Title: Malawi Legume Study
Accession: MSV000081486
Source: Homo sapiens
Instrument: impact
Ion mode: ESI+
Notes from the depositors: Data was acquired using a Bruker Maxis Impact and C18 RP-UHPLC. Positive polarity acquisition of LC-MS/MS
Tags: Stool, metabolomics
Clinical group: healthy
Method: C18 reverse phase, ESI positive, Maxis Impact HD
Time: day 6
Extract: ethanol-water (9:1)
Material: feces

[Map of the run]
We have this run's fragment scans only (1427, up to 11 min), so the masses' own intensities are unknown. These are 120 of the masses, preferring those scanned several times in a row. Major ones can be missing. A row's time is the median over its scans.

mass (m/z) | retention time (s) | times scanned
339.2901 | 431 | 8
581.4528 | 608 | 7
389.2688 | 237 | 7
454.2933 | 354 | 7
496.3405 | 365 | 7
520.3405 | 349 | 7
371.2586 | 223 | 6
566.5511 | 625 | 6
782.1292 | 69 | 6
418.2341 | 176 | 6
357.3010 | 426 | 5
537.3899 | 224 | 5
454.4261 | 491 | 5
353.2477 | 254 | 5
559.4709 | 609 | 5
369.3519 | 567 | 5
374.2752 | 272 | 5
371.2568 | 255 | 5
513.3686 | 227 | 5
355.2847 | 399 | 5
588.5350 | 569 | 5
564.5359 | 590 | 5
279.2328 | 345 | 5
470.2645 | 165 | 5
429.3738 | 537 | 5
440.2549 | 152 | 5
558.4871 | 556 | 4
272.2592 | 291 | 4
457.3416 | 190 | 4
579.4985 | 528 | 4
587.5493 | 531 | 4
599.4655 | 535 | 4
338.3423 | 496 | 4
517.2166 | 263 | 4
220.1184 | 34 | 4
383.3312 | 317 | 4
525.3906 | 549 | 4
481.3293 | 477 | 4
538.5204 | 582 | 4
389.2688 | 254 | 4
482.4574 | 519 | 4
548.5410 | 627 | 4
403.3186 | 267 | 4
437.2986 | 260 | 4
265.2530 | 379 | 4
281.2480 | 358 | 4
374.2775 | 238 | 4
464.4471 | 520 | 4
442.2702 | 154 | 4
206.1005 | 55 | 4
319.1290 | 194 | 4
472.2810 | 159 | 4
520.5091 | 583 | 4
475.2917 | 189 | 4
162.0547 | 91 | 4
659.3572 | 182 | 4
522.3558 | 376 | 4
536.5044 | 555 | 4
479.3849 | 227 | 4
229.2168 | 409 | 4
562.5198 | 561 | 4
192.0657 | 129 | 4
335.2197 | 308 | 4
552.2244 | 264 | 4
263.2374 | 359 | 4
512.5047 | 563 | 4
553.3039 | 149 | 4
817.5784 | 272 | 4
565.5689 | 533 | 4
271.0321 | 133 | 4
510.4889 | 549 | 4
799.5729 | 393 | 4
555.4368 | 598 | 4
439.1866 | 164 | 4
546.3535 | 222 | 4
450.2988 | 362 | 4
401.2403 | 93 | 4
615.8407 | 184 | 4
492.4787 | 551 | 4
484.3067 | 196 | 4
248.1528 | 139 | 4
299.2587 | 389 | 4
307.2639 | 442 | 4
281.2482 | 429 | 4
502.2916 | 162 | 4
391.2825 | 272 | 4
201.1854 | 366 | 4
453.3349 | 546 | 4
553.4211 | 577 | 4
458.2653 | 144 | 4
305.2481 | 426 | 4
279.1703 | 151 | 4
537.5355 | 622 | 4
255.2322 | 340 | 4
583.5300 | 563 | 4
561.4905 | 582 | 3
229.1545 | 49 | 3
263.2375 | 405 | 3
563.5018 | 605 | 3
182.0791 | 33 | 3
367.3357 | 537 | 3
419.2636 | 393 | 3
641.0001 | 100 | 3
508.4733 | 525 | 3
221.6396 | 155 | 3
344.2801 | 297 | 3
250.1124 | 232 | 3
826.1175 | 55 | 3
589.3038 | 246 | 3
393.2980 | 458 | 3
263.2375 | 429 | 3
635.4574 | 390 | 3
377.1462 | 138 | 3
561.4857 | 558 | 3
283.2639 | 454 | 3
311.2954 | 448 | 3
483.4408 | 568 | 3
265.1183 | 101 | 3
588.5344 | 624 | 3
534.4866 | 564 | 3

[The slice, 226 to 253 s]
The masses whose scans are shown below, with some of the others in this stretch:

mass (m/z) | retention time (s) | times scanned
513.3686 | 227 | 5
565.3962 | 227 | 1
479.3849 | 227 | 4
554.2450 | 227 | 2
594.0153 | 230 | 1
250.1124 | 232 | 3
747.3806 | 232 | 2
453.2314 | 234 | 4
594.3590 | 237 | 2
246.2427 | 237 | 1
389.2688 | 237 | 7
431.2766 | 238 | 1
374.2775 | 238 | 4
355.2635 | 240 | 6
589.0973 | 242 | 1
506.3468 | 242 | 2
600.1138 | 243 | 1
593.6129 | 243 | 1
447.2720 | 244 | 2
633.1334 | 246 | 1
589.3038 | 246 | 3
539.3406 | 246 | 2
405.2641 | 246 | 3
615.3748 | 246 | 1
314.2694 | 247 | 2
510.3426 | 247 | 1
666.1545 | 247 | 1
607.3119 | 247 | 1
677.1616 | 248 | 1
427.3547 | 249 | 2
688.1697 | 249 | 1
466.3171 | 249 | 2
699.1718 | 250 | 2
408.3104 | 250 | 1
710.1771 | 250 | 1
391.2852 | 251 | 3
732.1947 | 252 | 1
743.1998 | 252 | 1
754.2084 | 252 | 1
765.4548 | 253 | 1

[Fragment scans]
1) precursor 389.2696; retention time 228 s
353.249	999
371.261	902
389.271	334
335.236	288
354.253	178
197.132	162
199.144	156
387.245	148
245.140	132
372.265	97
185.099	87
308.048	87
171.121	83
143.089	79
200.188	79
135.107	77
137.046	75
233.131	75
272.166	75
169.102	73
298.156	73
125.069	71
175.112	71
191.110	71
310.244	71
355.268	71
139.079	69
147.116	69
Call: Likely formula C24H36O4 ([M+H]+, ion C24H37O4+).

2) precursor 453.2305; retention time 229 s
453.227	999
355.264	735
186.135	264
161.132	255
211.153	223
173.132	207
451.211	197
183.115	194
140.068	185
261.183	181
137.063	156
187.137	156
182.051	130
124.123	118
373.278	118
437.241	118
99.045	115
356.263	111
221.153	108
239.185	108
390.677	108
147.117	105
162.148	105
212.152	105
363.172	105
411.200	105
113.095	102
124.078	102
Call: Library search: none. No confident formula. Fragments with one fitting formula: 173.132 C13H17+, 161.132 C12H17+, 147.117 C11H15+.

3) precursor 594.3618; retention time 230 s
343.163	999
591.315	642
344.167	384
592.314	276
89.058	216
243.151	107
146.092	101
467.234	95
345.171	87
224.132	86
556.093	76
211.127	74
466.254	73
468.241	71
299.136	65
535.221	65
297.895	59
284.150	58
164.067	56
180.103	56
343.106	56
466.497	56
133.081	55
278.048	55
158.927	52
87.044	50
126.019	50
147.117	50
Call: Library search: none. No confident formula. Fragments with one fitting formula: 147.117 C11H15+, 146.092 C5H12N3O2+, 126.019 C5H4NO3+, 87.044 C4H7O2+.

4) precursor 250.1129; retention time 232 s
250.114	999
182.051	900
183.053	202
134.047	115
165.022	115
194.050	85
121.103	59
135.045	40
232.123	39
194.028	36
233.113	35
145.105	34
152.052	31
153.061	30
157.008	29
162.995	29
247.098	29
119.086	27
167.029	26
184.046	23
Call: Tentative composition C11H16N5S+. This scan alone may not settle the call.

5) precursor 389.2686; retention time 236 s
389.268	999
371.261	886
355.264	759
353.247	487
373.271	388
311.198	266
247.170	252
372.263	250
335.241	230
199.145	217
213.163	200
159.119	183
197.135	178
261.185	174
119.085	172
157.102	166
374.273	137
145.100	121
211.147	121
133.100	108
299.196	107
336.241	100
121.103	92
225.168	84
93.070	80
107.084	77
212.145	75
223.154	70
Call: The ion is C24H37O4+. This scan alone may not settle the call.

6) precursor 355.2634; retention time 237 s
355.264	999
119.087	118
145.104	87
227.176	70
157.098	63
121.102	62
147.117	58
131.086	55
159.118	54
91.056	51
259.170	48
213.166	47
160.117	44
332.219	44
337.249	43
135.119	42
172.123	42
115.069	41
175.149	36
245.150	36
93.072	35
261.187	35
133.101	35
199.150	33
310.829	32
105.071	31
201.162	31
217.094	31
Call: The ion is C24H35O2+.

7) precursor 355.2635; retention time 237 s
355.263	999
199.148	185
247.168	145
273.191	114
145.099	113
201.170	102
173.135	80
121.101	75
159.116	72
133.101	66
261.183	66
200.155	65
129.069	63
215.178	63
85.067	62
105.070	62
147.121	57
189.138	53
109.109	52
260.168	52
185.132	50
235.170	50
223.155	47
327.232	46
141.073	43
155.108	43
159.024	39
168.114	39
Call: The ion is C24H35O2+.

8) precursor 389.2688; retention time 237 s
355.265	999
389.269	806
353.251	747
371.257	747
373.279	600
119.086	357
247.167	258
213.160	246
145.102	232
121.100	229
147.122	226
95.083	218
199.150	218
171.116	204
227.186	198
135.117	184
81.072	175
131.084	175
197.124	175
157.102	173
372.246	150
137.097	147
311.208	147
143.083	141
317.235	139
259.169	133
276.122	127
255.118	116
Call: The ion is C24H37O4+.

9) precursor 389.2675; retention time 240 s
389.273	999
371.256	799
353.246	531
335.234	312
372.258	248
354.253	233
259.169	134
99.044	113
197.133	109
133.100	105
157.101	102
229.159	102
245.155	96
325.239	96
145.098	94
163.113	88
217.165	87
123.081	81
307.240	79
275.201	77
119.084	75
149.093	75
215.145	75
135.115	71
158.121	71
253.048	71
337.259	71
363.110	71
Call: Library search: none. No confident formula. Mass differences fit H2O to 371.256, 2 H2O to 353.246. Fragments with one fitting formula: 163.113 C11H15O+, 157.101 C12H13+.

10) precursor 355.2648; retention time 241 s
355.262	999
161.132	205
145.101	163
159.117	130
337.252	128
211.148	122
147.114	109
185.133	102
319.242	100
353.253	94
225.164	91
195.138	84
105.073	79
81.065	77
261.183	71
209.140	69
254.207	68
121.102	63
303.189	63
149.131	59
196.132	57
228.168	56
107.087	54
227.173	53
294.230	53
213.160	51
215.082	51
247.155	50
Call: The ion is C24H35O2+. This scan alone may not settle the call.

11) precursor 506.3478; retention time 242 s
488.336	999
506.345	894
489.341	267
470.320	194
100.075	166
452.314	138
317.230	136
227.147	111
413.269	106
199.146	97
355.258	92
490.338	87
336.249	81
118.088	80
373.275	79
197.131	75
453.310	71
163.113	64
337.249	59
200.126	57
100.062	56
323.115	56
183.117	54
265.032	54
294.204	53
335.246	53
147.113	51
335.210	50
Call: Likely formula C29H47NO6 ([M+H]+, ion C29H48NO6+). Confidence 0.73.
Peak formulas, by exact mass: 100.075 C5H10NO+; 163.113 C11H15O+; 183.117 C14H15+; 373.275 C24H37O3+; 413.269 C26H37O4+; 452.314 C26H44O6+•; 488.336 C29H46NO5+; 506.345 precursor

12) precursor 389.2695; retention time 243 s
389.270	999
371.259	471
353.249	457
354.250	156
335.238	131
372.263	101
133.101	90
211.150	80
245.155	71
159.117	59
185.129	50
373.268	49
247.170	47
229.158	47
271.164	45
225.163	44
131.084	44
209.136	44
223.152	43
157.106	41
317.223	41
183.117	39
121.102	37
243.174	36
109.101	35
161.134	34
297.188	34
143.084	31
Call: The ion is C24H37O4+. This scan alone may not settle the call. Confidence 0.97.
Peak formulas, by exact mass: 109.101 C8H13+; 121.102 C9H13+; 133.101 C10H13+; 159.117 C12H15+; 183.117 C14H15+; 229.158 C16H21O+; 243.174 C17H23O+; 247.170 C16H23O2+; 335.238 C24H31O+; 353.249 C24H33O2+; 371.259 C24H35O3+; 389.270 precursor

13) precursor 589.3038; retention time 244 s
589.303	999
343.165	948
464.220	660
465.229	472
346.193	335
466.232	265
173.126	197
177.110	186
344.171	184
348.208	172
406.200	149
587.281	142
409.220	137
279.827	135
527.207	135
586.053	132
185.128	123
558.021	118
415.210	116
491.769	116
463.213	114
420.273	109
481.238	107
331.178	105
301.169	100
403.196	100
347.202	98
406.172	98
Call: Tentative composition C33H41N4O6+. Confidence 0.58.
Candidates for C33H40N4O6 [M+H]+, with the chance of each: C=CC1=C(C)C(CC2=NC(=Cc3[nH]c(CC4NC(=O)C(C)=C4CC)c(C)c3CCC(=O)O)C(CCC(=O)O)=C2C)NC1=O 0.39; something else 0.61
Peak formulas, by exact mass: 185.128 C9H17N2O2+; 301.169 C21H21N2+; 331.178 C17H23N4O3+; 343.165 C19H23N2O4+; 347.202 C24H27O2+; 348.208 C22H26N3O+; 403.196 C20H27N4O5+; 409.220 C20H31N3O6+•; 463.213 C28H31O6+; 465.229 C28H33O6+; 466.232 C26H32N3O5+; 589.303 precursor

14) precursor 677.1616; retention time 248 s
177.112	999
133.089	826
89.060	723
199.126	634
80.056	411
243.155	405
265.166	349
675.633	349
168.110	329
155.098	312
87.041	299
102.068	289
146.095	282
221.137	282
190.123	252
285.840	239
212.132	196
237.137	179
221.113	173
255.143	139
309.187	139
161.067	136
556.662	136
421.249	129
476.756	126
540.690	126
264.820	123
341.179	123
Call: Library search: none. No confident formula. Fragments with one fitting formula: 89.060 C4H9O2+. Commonly read as 89.060 (polyethylene glycol unit), though other structures fit.

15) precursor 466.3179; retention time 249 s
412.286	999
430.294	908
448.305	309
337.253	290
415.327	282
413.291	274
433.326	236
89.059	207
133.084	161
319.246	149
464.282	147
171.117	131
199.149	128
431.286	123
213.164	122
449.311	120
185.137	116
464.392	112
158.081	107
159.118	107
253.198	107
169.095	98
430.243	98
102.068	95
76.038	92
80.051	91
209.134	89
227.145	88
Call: [M+H]+ of C26H43NO6; a weak lead is glycocholic acid, CC(CCC(=O)NCC(=O)O)C1CCC2C3C(O)CC4CC(O)CCC4(C)C3CC(O)C12C or something close to it. Confidence 0.56. Likely class: Steroids and steroid derivatives.
Candidates for C26H43NO6 [M+H]+, with the chance of each: glycocholic acid, CC(CCC(=O)NCC(=O)O)C1CCC2C3C(O)CC4CC(O)CCC4(C)C3CC(O)C12C 0.09; CC(CCC(=O)NCC(=O)O)C1CCC2C3(O)CCC4CC(O)CCC4(C)C3CC(O)C12C 0.08; CC(CCC(=O)NCC(=O)O)C1CCC2C3CC(O)C4C(O)CCCC4(C)C3CC(O)C12C 0.07; glycohyocholic acid, CC(CCC(=O)NCC(=O)O)C1CCC2C3C(O)C(O)C4CC(O)CCC4(C)C3CCC12C 0.05; CC(CCC(=O)NCC(=O)O)C1CCC2C3CC(O)C4(O)CC(O)CCC4(C)C3CCC12C 0.03; something else 0.68
Peak formulas, by exact mass: 76.038 C2H6NO2+; 158.081 C7H12NO3+; 171.117 C13H15+; 199.149 C15H19+; 213.164 C16H21+; 337.253 C24H33O+; 412.286 C26H38NO3+; 430.294 C26H40NO4+; 448.305 C26H42NO5+

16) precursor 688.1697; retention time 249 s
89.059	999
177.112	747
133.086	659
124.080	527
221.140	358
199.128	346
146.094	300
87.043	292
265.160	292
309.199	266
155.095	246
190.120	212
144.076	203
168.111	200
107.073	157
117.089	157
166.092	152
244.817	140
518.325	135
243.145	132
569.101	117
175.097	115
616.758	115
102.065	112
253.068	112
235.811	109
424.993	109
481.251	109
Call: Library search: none. No confident formula. Fragments with one fitting formula: 133.086 C6H13O3+, 89.059 C4H9O2+. Commonly read as 133.086 (polyethylene glycol unit), 89.059 (polyethylene glycol unit), though other structures fit.

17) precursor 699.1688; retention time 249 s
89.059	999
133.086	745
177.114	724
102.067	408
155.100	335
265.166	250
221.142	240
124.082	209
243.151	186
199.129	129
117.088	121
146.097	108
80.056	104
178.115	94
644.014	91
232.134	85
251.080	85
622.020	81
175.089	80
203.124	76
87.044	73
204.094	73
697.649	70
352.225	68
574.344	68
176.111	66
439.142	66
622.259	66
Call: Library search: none. No confident formula. Fragments with one fitting formula: 146.097 C10H12N+, 133.086 C6H13O3+, 89.059 C4H9O2+, 87.044 C4H7O2+. Commonly read as 133.086 (polyethylene glycol unit), 89.059 (polyethylene glycol unit), though other structures fit.

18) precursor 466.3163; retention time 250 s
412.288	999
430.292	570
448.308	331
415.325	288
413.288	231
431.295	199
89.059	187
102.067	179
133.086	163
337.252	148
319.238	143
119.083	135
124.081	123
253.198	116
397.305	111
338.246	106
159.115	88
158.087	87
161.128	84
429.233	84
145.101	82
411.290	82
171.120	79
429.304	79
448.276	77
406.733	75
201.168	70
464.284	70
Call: The ion is C26H44NO6+.

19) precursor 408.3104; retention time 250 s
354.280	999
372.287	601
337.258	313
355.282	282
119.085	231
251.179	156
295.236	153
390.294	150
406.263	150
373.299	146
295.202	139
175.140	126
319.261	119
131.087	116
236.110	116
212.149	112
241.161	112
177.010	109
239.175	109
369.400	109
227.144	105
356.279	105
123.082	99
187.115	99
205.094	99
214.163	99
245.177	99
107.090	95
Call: The ion is C24H42NO4+.

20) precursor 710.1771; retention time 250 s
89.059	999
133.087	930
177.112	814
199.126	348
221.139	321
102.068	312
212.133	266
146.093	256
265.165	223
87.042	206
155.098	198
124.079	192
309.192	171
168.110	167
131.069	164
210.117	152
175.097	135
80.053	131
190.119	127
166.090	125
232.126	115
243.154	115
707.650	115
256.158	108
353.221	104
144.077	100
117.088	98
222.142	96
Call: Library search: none. No confident formula. Fragments with one fitting formula: 133.087 C6H13O3+, 89.059 C4H9O2+. Commonly read as 133.087 (polyethylene glycol unit), 89.059 (polyethylene glycol unit), though other structures fit.

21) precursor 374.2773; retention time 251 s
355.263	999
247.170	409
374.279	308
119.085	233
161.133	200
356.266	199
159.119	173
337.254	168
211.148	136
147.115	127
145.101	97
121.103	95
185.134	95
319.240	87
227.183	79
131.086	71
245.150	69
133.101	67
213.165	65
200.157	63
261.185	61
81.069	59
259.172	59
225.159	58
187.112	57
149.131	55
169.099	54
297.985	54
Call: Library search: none. No confident formula. Fragments with one fitting formula: 161.133 C12H17+, 145.101 C11H13+, 131.086 C10H11+, 119.085 C9H11+.

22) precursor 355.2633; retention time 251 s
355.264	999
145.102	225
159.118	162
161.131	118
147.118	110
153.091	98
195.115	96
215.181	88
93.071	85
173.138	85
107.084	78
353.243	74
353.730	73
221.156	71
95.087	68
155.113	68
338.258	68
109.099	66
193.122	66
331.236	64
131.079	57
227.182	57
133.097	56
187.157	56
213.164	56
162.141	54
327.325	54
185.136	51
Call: Tentative composition C24H35O2+.

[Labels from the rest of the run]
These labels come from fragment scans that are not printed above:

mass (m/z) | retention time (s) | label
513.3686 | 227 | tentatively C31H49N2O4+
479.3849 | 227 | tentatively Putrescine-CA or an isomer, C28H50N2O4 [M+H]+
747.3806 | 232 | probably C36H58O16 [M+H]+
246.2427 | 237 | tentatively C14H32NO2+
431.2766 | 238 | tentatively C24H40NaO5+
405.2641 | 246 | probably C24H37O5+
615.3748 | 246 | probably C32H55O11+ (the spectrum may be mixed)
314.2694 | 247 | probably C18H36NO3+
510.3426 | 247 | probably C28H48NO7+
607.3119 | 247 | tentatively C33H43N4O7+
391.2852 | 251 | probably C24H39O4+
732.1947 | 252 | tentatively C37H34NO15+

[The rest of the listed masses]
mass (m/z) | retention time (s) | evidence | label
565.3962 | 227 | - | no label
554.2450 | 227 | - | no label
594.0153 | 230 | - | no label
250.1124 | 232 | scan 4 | tentatively C11H16N5S+
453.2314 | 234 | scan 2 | no label
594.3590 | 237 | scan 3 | no label
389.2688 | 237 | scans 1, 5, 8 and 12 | probably C24H36O4 [M+H]+
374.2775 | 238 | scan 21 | no label
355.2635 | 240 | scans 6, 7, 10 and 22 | probably C24H35O2+
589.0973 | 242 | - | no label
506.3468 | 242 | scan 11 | probably C29H47NO6 [M+H]+
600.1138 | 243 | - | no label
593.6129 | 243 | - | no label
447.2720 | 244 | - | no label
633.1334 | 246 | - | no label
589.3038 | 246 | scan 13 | tentatively C33H41N4O6+
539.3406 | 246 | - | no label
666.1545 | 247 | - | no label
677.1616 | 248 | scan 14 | no label
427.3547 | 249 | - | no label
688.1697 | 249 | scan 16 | no label
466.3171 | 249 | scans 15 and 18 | tentatively glycocholic acid or an isomer, C26H43NO6 [M+H]+
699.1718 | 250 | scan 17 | no label
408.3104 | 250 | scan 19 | probably C24H42NO4+
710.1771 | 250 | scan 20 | no label
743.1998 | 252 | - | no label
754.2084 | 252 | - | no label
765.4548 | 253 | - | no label